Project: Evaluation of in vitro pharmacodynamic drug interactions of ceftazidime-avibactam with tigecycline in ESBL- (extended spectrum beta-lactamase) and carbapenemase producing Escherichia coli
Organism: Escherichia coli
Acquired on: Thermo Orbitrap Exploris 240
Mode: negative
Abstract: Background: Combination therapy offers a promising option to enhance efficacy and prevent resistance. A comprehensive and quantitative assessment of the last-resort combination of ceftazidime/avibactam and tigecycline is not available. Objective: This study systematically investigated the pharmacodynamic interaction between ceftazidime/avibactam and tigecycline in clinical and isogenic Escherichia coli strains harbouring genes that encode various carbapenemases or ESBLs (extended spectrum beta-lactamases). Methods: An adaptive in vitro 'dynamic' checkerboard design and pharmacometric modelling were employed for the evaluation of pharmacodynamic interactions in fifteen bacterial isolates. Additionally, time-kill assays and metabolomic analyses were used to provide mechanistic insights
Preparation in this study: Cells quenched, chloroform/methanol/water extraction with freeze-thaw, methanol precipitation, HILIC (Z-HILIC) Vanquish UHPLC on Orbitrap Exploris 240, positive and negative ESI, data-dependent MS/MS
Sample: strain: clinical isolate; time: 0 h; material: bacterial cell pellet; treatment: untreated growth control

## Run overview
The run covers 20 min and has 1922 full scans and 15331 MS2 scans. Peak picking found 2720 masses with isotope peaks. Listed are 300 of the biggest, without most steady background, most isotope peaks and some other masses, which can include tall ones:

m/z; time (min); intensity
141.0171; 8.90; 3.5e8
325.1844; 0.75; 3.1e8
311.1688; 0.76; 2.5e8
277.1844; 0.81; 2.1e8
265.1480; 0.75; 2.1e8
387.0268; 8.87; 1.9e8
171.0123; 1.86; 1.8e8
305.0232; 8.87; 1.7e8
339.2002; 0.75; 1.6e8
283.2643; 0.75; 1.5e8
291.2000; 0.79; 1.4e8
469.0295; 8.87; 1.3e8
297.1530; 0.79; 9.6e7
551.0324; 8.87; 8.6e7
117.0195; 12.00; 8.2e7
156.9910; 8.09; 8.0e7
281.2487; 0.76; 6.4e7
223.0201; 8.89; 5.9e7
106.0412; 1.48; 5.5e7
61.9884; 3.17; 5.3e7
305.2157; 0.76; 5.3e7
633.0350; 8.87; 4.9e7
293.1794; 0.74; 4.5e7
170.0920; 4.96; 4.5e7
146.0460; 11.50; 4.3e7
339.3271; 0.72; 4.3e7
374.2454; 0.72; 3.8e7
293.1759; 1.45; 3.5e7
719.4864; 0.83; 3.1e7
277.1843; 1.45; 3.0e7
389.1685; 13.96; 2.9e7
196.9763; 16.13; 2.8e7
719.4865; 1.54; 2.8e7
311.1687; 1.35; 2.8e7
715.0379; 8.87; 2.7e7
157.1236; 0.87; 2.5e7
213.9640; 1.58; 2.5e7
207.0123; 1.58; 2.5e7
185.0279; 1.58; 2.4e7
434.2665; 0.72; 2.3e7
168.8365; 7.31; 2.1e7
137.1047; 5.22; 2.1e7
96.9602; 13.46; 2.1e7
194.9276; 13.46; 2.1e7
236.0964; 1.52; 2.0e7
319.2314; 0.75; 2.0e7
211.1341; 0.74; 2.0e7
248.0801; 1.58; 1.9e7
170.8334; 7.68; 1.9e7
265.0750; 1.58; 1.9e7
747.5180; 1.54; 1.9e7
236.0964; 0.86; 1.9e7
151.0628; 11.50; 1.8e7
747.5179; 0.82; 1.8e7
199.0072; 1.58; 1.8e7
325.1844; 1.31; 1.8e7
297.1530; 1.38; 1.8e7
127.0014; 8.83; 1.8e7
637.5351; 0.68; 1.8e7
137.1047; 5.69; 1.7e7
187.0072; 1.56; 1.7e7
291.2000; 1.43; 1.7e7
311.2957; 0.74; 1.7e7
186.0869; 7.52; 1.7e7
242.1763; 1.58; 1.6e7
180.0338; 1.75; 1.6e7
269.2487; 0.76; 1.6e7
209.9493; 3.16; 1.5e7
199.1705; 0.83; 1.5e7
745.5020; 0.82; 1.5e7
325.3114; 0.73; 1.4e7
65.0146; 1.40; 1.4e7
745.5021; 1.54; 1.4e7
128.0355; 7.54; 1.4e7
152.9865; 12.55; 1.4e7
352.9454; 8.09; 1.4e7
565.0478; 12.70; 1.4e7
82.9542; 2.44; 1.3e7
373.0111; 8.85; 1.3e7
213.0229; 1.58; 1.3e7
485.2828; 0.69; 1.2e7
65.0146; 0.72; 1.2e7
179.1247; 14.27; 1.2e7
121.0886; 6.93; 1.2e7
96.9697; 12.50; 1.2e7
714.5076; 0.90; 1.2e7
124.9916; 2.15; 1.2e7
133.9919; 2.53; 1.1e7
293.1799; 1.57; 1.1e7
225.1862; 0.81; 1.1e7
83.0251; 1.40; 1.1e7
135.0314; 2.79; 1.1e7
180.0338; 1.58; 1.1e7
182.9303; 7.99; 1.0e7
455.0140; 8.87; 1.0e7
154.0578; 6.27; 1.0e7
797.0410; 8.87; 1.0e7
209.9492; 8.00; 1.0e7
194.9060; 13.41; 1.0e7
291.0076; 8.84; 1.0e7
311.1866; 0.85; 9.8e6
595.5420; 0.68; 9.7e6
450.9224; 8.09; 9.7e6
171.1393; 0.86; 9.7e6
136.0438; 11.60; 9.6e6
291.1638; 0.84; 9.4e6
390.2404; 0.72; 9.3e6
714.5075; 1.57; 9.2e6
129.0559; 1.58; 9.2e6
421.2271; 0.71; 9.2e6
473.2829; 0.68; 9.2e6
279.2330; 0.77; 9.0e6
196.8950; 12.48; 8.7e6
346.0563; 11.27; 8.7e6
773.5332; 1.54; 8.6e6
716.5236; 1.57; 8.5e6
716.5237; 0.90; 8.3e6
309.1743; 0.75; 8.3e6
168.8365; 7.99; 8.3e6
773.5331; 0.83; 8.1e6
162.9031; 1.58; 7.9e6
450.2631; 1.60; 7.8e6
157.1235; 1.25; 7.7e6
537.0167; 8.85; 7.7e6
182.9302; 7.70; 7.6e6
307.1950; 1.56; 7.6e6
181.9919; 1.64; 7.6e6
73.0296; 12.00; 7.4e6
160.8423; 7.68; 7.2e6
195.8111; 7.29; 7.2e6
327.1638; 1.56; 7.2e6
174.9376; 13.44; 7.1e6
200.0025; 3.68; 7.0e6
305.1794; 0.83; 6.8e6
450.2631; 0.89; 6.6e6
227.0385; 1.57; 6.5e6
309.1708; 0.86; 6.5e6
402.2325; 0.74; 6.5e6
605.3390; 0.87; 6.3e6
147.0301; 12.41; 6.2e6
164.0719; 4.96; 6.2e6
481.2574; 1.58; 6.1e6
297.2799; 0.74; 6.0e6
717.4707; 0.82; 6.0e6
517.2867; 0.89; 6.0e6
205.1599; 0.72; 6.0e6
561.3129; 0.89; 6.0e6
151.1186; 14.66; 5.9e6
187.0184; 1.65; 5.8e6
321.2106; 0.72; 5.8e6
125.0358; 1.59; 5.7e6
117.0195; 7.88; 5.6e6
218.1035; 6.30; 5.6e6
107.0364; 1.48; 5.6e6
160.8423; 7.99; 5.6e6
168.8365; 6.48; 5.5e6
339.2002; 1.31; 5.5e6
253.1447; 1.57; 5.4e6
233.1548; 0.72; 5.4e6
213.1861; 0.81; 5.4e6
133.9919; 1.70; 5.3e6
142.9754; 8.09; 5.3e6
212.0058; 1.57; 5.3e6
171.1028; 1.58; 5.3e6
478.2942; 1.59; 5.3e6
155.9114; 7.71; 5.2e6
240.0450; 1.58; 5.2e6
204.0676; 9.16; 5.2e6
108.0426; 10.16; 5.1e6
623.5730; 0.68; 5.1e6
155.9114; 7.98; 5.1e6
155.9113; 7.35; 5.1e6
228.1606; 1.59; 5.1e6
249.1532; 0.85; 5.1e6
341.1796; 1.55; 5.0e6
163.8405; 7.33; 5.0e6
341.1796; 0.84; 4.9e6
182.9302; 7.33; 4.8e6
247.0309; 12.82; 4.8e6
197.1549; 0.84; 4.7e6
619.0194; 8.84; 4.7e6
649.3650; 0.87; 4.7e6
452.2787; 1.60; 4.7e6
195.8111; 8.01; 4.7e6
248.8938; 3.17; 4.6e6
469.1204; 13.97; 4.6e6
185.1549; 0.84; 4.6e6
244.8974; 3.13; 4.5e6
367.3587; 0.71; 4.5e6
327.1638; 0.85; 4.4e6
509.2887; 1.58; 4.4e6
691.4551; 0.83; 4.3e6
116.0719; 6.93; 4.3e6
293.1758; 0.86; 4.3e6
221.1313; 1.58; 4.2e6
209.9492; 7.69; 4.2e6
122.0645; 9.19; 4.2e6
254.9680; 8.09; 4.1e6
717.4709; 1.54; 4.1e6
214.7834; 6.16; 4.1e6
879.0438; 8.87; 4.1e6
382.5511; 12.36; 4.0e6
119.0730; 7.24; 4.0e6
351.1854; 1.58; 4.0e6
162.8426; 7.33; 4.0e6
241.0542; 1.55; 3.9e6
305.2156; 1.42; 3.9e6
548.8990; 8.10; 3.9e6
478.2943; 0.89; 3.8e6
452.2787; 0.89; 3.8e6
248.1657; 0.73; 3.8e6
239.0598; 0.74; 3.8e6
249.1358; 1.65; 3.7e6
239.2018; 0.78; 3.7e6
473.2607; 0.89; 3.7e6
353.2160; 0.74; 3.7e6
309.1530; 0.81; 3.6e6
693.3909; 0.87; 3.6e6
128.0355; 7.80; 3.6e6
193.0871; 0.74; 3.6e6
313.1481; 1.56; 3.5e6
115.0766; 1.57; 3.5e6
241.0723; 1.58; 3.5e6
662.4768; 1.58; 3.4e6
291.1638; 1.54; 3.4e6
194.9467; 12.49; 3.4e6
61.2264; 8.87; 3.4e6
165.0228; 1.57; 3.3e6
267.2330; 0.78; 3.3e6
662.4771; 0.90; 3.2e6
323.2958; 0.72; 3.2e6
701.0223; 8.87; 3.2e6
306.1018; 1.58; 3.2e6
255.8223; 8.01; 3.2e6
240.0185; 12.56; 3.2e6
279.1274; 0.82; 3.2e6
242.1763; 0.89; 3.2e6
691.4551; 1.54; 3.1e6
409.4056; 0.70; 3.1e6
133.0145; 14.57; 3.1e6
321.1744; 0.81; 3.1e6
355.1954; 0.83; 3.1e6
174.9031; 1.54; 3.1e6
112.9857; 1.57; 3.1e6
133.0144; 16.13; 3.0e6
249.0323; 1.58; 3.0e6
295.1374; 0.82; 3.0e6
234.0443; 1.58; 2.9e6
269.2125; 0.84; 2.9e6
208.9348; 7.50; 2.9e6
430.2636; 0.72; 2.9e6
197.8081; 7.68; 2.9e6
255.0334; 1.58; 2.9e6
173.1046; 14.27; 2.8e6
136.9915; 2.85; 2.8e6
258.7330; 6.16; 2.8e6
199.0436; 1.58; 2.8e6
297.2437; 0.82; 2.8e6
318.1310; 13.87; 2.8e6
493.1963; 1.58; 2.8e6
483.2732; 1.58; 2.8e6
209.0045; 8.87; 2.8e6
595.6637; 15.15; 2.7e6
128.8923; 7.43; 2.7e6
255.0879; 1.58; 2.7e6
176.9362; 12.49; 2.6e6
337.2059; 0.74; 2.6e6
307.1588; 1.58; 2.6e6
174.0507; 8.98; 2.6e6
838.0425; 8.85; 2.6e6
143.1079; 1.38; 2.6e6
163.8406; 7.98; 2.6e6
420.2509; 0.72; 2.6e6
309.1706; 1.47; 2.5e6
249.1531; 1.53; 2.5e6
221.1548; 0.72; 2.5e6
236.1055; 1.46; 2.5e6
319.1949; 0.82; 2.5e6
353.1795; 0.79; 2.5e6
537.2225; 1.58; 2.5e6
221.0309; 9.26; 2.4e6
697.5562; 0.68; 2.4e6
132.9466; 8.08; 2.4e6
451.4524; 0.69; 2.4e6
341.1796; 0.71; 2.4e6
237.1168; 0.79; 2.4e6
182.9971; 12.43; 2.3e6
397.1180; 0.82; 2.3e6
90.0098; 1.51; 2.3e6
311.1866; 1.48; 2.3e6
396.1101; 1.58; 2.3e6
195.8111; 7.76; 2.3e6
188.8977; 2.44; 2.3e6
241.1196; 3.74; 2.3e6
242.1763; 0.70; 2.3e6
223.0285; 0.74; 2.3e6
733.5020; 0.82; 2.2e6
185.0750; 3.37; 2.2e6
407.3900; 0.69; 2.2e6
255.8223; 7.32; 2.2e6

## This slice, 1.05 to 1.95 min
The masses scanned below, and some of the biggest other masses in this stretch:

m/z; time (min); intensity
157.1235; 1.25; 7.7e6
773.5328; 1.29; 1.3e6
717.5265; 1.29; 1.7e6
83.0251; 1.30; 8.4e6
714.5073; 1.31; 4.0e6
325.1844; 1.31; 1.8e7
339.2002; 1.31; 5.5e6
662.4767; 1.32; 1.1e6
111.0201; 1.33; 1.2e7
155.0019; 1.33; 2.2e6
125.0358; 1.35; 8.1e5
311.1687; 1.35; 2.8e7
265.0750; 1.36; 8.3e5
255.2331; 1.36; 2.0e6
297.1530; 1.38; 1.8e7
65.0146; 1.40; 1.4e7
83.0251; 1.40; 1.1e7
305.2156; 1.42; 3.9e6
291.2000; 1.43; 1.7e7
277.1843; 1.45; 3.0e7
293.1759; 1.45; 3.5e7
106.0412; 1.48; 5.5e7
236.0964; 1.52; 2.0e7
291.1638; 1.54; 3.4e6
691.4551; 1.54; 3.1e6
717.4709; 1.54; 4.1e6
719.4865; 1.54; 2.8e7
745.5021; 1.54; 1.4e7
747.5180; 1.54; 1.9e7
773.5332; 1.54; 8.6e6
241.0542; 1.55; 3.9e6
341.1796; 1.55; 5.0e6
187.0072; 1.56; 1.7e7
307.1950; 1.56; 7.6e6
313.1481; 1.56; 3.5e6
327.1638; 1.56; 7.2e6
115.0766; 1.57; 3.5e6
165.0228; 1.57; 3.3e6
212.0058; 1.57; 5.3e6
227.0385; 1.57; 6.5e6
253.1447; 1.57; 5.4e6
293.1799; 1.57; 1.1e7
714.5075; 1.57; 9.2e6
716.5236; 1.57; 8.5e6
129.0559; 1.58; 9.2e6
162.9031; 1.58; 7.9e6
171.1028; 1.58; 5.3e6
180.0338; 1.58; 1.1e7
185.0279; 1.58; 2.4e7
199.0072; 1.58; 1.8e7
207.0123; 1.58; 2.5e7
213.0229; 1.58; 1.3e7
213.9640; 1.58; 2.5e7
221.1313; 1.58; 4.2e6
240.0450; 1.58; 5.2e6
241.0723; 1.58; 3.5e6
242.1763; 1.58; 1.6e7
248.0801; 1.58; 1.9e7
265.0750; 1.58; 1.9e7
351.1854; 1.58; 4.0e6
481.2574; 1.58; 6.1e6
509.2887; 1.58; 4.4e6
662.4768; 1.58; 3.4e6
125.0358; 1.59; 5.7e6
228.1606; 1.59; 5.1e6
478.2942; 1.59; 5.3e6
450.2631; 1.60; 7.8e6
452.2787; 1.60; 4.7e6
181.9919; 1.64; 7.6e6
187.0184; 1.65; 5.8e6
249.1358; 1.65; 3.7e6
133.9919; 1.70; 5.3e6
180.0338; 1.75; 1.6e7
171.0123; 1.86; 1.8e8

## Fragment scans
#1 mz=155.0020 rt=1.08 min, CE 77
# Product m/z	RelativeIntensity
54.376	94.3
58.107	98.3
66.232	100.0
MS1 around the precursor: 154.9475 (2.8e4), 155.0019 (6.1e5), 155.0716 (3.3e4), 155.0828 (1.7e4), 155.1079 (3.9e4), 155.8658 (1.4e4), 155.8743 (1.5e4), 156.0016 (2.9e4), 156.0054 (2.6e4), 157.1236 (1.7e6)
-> Tentative composition C3H7O5S-. A better scan would help confirm this. Some main peaks are unassigned, so the spectrum may be mixed.

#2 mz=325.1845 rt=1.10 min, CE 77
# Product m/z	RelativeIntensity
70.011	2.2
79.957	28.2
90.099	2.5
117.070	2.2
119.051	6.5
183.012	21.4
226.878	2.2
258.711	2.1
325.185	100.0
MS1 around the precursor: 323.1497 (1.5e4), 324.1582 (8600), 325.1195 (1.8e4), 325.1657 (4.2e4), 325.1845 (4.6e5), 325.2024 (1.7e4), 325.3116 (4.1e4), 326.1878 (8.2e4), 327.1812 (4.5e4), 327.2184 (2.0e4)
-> C18H29O3S-; most likely C18H30O3S as [M-H]-. No structure assigned. Class: Benzene and substituted derivatives.
Annotated peaks:
  325.185 = C18H29O3S- precursor
  183.012 = C8H7O3S-
  119.051 = C8H7O-
  117.070 = C9H9-
Possible structures for C18H30O3S [M-H]- (probability):
  4-dodecan-3-ylbenzenesulfonic acid, CCCCCCCCCC(CC)c1ccc(S(=O)(=O)O)cc1, p=0.14
  2-dodecan-3-ylbenzenesulfonic acid, CCCCCCCCCC(CC)c1ccccc1S(=O)(=O)O, p=0.05
  4-dodecan-2-ylbenzenesulfonic acid, CCCCCCCCCCC(C)c1ccc(S(=O)(=O)O)cc1, p=0.05
  other, p=0.76

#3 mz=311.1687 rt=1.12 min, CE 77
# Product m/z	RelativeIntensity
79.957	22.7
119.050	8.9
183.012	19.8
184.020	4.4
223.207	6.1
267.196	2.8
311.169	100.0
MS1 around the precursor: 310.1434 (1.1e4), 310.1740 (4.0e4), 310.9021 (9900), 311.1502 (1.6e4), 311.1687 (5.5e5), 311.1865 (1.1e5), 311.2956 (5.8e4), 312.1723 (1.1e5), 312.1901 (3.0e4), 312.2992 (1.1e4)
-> C17H27O3S-; most likely C17H28O3S as [M-H]-. No structure assigned. Class: Benzene and substituted derivatives.
Annotated peaks:
  311.169 = C17H27O3S- precursor
  267.196 = C16H27O3- (loss of CS)
  223.207 = C15H27O- (loss of C2O2S)
  184.020 = C8H8O3S-•
  183.012 = C8H7O3S-
  119.050 = C8H7O-
Possible structures for C17H28O3S [M-H]- (probability):
  4-undecan-3-ylbenzenesulfonic acid, CCCCCCCCC(CC)c1ccc(S(=O)(=O)O)cc1, p=0.08
  4-undecan-2-ylbenzenesulfonic acid, CCCCCCCCCC(C)c1ccc(S(=O)(=O)O)cc1, p=0.08
  other, p=0.84

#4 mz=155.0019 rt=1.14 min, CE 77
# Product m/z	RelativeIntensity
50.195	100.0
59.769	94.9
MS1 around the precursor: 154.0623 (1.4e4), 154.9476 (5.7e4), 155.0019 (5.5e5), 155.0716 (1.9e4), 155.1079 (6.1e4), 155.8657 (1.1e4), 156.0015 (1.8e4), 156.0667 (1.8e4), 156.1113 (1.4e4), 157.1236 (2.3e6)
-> Tentative composition C3H7O5S-. A better scan would help confirm this.

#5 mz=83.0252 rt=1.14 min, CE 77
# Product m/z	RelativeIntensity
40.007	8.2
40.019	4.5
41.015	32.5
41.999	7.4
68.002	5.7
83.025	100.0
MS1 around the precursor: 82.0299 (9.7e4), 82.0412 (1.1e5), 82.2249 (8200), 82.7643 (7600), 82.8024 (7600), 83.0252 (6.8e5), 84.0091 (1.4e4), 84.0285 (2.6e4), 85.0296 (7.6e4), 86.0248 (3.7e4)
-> C3H3N2O-; most likely C3H4N2O as [M-H]-. No structure assigned.
Annotated peaks:
  83.025 = C3H3N2O- precursor
  68.002 = C2N2O-•
  41.999 = CNO- (loss of C2H3N)
  40.019 = C2H2N- (loss of HNCO)
Possible structures for C3H4N2O [M-H]- (probability):
  N-cyanoacetamide, CC(=O)NC#N, p=0.25
  other, p=0.75

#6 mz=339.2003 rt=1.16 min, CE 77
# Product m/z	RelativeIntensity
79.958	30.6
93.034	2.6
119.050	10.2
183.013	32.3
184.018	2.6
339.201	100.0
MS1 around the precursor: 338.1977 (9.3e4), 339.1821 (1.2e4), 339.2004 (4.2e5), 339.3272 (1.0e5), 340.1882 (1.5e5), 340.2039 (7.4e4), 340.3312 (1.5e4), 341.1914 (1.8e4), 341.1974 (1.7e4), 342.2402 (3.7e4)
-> Reads as calcium adduct ion (CaC13H35N2O3S-).

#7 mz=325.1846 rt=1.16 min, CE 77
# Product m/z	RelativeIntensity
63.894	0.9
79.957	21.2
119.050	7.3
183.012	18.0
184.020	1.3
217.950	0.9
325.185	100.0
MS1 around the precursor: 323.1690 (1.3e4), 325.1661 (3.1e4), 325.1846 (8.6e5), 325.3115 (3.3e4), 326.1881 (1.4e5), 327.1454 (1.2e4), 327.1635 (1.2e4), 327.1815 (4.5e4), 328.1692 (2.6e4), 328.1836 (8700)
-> C18H29O3S-; most likely C18H30O3S as [M-H]-. No structure assigned. Class: Benzene and substituted derivatives.
Annotated peaks:
  325.185 = C18H29O3S- precursor
  183.012 = C8H7O3S-
  119.050 = C8H7O-
Possible structures for C18H30O3S [M-H]- (probability):
  4-dodecan-3-ylbenzenesulfonic acid, CCCCCCCCCC(CC)c1ccc(S(=O)(=O)O)cc1, p=0.14
  2-dodecan-3-ylbenzenesulfonic acid, CCCCCCCCCC(CC)c1ccccc1S(=O)(=O)O, p=0.05
  4-dodecan-2-ylbenzenesulfonic acid, CCCCCCCCCCC(C)c1ccc(S(=O)(=O)O)cc1, p=0.05
  other, p=0.76

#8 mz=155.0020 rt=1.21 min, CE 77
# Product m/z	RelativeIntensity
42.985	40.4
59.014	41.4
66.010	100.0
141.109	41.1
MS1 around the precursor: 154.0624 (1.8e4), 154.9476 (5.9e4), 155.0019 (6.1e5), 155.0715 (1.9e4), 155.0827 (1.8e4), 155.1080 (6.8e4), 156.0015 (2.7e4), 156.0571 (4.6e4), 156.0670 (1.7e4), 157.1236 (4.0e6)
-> Tentative composition C3H7O5S-.

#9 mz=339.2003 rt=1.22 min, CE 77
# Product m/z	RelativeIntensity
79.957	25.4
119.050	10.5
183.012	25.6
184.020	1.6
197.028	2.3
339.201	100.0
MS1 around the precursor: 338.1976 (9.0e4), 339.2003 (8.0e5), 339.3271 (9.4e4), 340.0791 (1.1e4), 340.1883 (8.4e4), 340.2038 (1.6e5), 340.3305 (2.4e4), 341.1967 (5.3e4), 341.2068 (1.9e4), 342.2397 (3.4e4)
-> Reads as calcium adduct ion (CaC13H35N2O3S-).

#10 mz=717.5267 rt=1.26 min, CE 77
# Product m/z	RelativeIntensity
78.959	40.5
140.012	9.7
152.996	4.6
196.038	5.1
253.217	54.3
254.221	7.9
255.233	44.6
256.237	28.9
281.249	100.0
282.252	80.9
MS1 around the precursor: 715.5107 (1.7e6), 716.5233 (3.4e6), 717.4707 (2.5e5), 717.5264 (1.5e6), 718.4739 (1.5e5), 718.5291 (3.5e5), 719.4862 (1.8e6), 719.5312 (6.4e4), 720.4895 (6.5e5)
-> Likely the lipid PE 34:1 (C39H76NO8P, [M-H]-). What was isolated is the M+1 isotope of that ion.

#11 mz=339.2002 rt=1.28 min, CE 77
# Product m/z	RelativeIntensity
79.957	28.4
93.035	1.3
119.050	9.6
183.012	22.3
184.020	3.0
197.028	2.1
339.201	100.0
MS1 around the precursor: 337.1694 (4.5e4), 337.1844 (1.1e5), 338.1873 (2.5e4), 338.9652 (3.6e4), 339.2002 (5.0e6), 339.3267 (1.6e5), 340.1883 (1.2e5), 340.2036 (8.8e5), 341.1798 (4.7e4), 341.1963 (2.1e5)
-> Reads as calcium adduct ion (CaC13H35N2O3S-).

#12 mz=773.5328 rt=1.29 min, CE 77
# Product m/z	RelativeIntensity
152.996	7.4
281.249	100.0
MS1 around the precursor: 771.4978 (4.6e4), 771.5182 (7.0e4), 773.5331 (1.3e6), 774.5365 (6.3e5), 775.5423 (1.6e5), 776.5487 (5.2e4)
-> The fragments point to phosphatidylglycerol (or its isomer BMP): PG 18:1_18:1, C42H79O10P, [M-H]-.
Annotated peaks:
  281.249 = C18H33O2-
  152.996 = C3H6O5P-

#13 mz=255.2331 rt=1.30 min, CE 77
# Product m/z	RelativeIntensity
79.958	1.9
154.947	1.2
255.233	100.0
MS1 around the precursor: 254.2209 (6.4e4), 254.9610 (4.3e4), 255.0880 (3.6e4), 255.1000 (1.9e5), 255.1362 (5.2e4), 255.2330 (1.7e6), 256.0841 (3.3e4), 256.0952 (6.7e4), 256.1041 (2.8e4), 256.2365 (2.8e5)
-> The ion is C16H31O2-. A better scan would help confirm this.

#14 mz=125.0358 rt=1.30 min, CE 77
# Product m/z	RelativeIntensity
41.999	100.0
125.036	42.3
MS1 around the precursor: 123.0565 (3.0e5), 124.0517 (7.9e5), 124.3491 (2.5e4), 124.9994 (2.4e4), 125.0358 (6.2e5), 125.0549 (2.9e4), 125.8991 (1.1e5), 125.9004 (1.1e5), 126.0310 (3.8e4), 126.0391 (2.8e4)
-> The ion is C5H5N2O2-.
Annotated peaks:
  125.036 = C5H5N2O2- precursor
  41.999 = CNO- (loss of C4H5NO)

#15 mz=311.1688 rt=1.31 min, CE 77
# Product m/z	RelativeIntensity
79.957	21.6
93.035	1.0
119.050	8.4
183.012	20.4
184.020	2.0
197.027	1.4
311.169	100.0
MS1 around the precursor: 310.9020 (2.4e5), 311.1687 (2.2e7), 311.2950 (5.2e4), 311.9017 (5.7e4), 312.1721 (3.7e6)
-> C17H27O3S-; most likely C17H28O3S as [M-H]-. No structure assigned. Class: Benzene and substituted derivatives.
Annotated peaks:
  311.169 = C17H27O3S- precursor
  197.027 = C9H9O3S-
  183.012 = C8H7O3S-
  119.050 = C8H7O-
  93.035 = C6H5O-
Possible structures for C17H28O3S [M-H]- (probability):
  4-undecan-3-ylbenzenesulfonic acid, CCCCCCCCC(CC)c1ccc(S(=O)(=O)O)cc1, p=0.14
  4-undecan-2-ylbenzenesulfonic acid, CCCCCCCCCC(C)c1ccc(S(=O)(=O)O)cc1, p=0.08
  other, p=0.78

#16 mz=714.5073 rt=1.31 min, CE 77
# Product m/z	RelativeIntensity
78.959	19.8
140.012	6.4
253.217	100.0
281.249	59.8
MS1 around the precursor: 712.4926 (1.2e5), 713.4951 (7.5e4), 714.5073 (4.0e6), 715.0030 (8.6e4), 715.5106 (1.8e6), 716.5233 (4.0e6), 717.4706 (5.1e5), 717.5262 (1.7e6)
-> Lipid: PE 16:1_18:1 (C39H74NO8P, [M-H]-). Double-bond positions are not determined.
Annotated peaks:
  281.249 = C18H33O2-
  253.217 = C16H29O2-
  140.012 = C2H7NO4P-
  78.959 = O3P-

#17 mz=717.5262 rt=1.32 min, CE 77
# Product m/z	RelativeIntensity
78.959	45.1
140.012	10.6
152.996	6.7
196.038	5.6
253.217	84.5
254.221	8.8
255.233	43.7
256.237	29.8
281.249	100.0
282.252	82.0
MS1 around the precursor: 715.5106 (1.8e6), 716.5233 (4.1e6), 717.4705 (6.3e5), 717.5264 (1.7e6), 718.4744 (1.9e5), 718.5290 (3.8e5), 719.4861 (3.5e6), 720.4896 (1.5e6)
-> Likely the lipid PE 34:1 (C39H76NO8P, [M-H]-). What was isolated is the M+1 isotope of that ion.

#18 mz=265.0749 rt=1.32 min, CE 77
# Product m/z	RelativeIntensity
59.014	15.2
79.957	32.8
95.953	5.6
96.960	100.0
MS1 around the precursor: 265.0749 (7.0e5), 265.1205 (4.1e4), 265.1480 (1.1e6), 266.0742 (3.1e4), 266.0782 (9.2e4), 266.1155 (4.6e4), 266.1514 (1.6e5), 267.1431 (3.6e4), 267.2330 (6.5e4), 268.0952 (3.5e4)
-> Tentative composition C10H17O6S-. The spectrum may be mixed.
Annotated peaks:
  96.960 = HO4S-
  59.014 = C2H3O2-

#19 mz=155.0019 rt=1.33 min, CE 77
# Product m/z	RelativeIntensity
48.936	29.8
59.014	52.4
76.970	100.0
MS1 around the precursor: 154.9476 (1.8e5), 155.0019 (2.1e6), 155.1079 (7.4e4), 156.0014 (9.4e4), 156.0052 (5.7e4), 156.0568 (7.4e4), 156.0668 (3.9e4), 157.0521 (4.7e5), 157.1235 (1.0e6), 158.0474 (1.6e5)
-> Likely inorganic or metal-containing ion.

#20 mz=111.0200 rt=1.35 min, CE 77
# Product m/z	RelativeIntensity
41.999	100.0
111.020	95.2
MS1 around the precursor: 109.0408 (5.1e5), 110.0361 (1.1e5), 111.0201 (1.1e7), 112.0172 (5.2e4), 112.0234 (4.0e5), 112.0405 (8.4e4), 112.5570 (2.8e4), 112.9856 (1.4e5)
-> The ion is C4H3N2O2-. A better scan would help confirm this.
Annotated peaks:
  111.020 = C4H3N2O2- precursor
  41.999 = CNO- (loss of C3H3NO)

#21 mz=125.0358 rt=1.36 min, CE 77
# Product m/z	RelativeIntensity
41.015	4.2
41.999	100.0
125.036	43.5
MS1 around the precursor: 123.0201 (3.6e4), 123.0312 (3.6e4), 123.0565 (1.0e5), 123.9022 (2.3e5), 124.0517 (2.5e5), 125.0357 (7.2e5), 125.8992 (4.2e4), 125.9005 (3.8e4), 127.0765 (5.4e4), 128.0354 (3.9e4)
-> The ion is C5H5N2O2-.
Annotated peaks:
  125.036 = C5H5N2O2- precursor
  41.999 = CNO- (loss of C4H5NO)

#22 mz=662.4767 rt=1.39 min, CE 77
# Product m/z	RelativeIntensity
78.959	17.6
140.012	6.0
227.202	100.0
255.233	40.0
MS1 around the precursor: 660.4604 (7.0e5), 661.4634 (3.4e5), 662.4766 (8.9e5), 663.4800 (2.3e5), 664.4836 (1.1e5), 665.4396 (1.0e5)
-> Lipid: PE 14:0_16:0 (C35H70NO8P, [M-H]-). Branching and the place of the chain on the backbone are not determined.
Annotated peaks:
  255.233 = C16H31O2-
  227.202 = C14H27O2-
  140.012 = C2H7NO4P-
  78.959 = O3P-

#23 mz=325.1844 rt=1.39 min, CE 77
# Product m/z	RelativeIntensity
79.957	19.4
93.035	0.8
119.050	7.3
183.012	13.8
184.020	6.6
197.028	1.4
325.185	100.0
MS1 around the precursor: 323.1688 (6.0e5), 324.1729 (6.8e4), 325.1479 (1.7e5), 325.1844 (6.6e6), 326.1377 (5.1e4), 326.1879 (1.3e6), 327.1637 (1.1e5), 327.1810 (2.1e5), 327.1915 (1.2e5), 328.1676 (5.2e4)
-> The ion is C18H29O3S-. Class: Benzene and substituted derivatives.
Annotated peaks:
  325.185 = C18H29O3S- precursor
  197.028 = C9H9O3S-
  184.020 = C8H8O3S-•
  183.012 = C8H7O3S-
  119.050 = C8H7O-
  93.035 = C6H5O-

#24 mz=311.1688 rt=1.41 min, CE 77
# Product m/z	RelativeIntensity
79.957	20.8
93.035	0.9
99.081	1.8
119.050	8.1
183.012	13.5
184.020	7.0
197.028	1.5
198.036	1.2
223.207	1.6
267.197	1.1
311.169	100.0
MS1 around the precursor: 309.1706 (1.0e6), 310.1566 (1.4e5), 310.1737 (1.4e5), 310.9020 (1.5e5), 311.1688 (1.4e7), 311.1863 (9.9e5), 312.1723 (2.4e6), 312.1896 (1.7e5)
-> C17H27O3S-; most likely C17H28O3S as [M-H]-. No structure assigned. Class: Benzene and substituted derivatives.
Annotated peaks:
  311.169 = C17H27O3S- precursor
  267.197 = C16H27O3- (loss of CS)
  223.207 = C15H27O- (loss of C2O2S)
  197.028 = C9H9O3S-
  184.020 = C8H8O3S-•
  183.012 = C8H7O3S-
  119.050 = C8H7O-
  99.081 = C6H11O-
  93.035 = C6H5O-
Possible structures for C17H28O3S [M-H]- (probability):
  4-undecan-3-ylbenzenesulfonic acid, CCCCCCCCC(CC)c1ccc(S(=O)(=O)O)cc1, p=0.08
  4-undecan-2-ylbenzenesulfonic acid, CCCCCCCCCC(C)c1ccc(S(=O)(=O)O)cc1, p=0.08
  other, p=0.84

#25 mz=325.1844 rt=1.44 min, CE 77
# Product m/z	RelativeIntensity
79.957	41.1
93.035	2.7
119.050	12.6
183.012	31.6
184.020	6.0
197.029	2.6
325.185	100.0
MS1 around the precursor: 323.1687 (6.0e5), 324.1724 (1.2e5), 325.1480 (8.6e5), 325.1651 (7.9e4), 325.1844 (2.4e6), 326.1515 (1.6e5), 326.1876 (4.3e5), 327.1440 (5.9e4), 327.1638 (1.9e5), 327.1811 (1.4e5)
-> The ion is C18H29O3S-. Class: Benzene and substituted derivatives.
Annotated peaks:
  325.185 = C18H29O3S- precursor
  197.029 = C9H9O3S-
  184.020 = C8H8O3S-•
  183.012 = C8H7O3S-
  119.050 = C8H7O-
  93.035 = C6H5O-

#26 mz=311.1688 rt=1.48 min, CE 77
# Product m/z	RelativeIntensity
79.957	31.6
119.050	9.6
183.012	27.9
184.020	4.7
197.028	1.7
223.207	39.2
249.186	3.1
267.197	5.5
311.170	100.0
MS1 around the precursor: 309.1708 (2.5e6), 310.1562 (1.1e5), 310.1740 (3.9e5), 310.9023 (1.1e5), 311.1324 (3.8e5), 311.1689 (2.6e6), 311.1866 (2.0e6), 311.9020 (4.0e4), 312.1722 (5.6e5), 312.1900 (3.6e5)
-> C17H27O3S-; most likely C17H28O3S as [M-H]-. No structure assigned. Class: Benzene and substituted derivatives.
Annotated peaks:
  311.170 = C17H27O3S- precursor
  267.197 = C16H27O3- (loss of CS)
  249.186 = C16H25O2- (loss of CH2OS)
  223.207 = C15H27O- (loss of C2O2S)
  197.028 = C9H9O3S-
  184.020 = C8H8O3S-•
  183.012 = C8H7O3S-
  119.050 = C8H7O-
Possible structures for C17H28O3S [M-H]- (probability):
  4-undecan-3-ylbenzenesulfonic acid, CCCCCCCCC(CC)c1ccc(S(=O)(=O)O)cc1, p=0.08
  4-undecan-2-ylbenzenesulfonic acid, CCCCCCCCCC(C)c1ccc(S(=O)(=O)O)cc1, p=0.08
  other, p=0.84

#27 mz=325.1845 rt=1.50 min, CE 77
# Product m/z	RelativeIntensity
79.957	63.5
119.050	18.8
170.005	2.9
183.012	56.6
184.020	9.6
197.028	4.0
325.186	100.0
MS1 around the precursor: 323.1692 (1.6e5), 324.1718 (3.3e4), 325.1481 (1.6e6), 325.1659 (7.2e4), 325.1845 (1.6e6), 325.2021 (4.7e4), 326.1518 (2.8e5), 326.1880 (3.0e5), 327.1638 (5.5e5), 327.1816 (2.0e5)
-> The ion is C18H29O3S-. Class: Benzene and substituted derivatives.
Annotated peaks:
  325.186 = C18H29O3S- precursor
  197.028 = C9H9O3S-
  184.020 = C8H8O3S-•
  183.012 = C8H7O3S-
  119.050 = C8H7O-

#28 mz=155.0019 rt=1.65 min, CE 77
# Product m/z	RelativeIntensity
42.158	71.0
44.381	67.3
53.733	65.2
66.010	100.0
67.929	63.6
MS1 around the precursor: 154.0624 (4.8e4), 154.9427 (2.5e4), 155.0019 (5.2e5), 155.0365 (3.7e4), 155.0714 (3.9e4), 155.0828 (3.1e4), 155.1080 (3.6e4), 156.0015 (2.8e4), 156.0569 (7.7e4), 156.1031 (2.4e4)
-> Tentative composition C3H7O5S-. A better scan would help confirm this. Some main peaks are unassigned, so the spectrum may be mixed.

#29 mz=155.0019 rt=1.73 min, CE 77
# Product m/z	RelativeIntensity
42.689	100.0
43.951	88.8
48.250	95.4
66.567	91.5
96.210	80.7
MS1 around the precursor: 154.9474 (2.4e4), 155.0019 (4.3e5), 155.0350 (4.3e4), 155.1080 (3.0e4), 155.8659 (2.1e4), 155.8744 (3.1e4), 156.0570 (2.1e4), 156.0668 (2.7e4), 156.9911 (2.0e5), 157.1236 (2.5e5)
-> Tentative composition C3H7O5S-. A better scan would help confirm this. Some main peaks are unassigned, so the spectrum may be mixed.

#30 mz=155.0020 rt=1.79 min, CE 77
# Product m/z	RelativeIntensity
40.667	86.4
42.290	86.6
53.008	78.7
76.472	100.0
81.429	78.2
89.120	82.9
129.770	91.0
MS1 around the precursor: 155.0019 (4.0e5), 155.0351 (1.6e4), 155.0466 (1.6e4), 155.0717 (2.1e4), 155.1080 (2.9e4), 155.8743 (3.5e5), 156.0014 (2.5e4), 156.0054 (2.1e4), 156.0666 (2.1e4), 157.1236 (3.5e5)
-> Tentative composition C3H7O5S-. A better scan would help confirm this. Some main peaks are unassigned, so the spectrum may be mixed.

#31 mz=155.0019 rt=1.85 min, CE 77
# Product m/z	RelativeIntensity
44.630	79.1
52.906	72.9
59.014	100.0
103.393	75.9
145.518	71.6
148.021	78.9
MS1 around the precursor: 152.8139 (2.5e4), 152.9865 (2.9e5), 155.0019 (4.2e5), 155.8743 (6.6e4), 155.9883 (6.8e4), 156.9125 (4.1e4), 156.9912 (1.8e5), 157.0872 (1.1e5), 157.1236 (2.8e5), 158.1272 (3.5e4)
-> Tentative composition C3H7O5S-. A better scan would help confirm this. Some main peaks are unassigned, so the spectrum may be mixed.

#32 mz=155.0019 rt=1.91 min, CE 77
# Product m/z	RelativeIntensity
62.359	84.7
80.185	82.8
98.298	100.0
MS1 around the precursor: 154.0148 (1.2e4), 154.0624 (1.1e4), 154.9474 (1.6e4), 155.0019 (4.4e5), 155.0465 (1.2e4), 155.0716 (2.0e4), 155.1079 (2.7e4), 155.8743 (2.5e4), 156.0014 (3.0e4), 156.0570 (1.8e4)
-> Tentative composition C3H7O5S-. A better scan would help confirm this. Some main peaks are unassigned, so the spectrum may be mixed.

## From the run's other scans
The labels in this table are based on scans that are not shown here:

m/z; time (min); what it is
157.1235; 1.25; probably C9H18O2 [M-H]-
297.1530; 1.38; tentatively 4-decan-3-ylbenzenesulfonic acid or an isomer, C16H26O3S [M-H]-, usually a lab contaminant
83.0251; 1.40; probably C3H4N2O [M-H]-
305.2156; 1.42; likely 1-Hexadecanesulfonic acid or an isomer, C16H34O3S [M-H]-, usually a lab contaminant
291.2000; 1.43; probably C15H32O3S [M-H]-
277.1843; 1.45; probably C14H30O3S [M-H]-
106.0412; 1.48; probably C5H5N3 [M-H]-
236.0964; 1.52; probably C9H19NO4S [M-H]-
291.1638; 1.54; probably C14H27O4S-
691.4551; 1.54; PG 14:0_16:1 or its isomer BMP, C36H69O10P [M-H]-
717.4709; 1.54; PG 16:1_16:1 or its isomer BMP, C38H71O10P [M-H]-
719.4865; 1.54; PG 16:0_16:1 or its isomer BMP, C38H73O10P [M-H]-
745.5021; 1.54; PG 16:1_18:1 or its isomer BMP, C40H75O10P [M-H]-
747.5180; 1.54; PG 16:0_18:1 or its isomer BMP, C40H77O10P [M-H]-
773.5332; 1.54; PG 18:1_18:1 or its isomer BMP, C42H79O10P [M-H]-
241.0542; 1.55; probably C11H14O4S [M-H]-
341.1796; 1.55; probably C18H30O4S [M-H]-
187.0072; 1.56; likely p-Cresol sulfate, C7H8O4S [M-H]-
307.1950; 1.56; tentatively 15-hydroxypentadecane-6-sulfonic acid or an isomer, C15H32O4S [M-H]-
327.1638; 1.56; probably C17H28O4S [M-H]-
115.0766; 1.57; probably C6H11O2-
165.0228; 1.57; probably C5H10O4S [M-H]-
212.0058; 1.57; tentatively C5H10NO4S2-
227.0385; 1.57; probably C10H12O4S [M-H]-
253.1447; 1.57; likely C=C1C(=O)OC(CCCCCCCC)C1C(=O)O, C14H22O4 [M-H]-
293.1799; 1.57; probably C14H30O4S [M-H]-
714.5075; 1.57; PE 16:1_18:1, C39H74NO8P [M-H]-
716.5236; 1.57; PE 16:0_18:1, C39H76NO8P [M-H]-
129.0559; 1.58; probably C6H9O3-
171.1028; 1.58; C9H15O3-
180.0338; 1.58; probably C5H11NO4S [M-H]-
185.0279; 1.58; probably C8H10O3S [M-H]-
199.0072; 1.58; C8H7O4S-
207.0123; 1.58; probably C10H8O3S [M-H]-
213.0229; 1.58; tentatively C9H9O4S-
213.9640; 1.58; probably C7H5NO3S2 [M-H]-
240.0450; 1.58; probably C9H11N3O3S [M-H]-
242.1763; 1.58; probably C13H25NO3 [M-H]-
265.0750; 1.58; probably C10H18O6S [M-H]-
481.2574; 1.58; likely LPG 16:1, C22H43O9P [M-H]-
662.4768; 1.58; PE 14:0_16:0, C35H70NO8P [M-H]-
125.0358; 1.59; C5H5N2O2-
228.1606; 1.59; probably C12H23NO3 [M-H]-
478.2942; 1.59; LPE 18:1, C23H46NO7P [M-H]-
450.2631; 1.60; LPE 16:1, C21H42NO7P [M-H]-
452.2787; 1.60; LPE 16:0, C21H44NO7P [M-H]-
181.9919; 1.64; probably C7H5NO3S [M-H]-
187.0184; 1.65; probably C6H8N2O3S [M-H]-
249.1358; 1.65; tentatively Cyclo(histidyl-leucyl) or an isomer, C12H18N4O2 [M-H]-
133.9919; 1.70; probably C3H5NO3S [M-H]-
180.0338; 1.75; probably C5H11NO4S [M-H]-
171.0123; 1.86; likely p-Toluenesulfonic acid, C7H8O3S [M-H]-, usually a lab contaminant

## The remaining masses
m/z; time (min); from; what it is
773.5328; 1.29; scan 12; PG 18:1_18:1 or its isomer BMP, C42H79O10P [M-H]-
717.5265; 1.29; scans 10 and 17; perhaps an isotope peak of C39H75NO8P-
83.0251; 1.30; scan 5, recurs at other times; probably C3H4N2O [M-H]- (perhaps background, or a peak's tail)
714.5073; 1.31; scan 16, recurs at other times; PE 16:1_18:1, C39H74NO8P [M-H]- (perhaps background, or a peak's tail)
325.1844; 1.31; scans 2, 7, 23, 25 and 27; probably C18H30O3S [M-H]-
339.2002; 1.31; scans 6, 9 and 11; probably a calcium adduct ion
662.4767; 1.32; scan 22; PE 14:0_16:0, C35H70NO8P [M-H]-
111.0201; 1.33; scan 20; probably C4H3N2O2-
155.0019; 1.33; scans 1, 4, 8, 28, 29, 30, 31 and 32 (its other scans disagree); tentatively C3H7O5S- (the spectrum may be mixed)
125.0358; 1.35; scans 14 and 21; C5H5N2O2-
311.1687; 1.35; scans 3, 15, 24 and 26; probably C17H28O3S [M-H]-
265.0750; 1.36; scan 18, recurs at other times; tentatively C10H17O6S- (the spectrum may be mixed) (perhaps background, or a peak's tail)
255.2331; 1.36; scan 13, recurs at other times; probably C16H31O2- (perhaps background, or a peak's tail)
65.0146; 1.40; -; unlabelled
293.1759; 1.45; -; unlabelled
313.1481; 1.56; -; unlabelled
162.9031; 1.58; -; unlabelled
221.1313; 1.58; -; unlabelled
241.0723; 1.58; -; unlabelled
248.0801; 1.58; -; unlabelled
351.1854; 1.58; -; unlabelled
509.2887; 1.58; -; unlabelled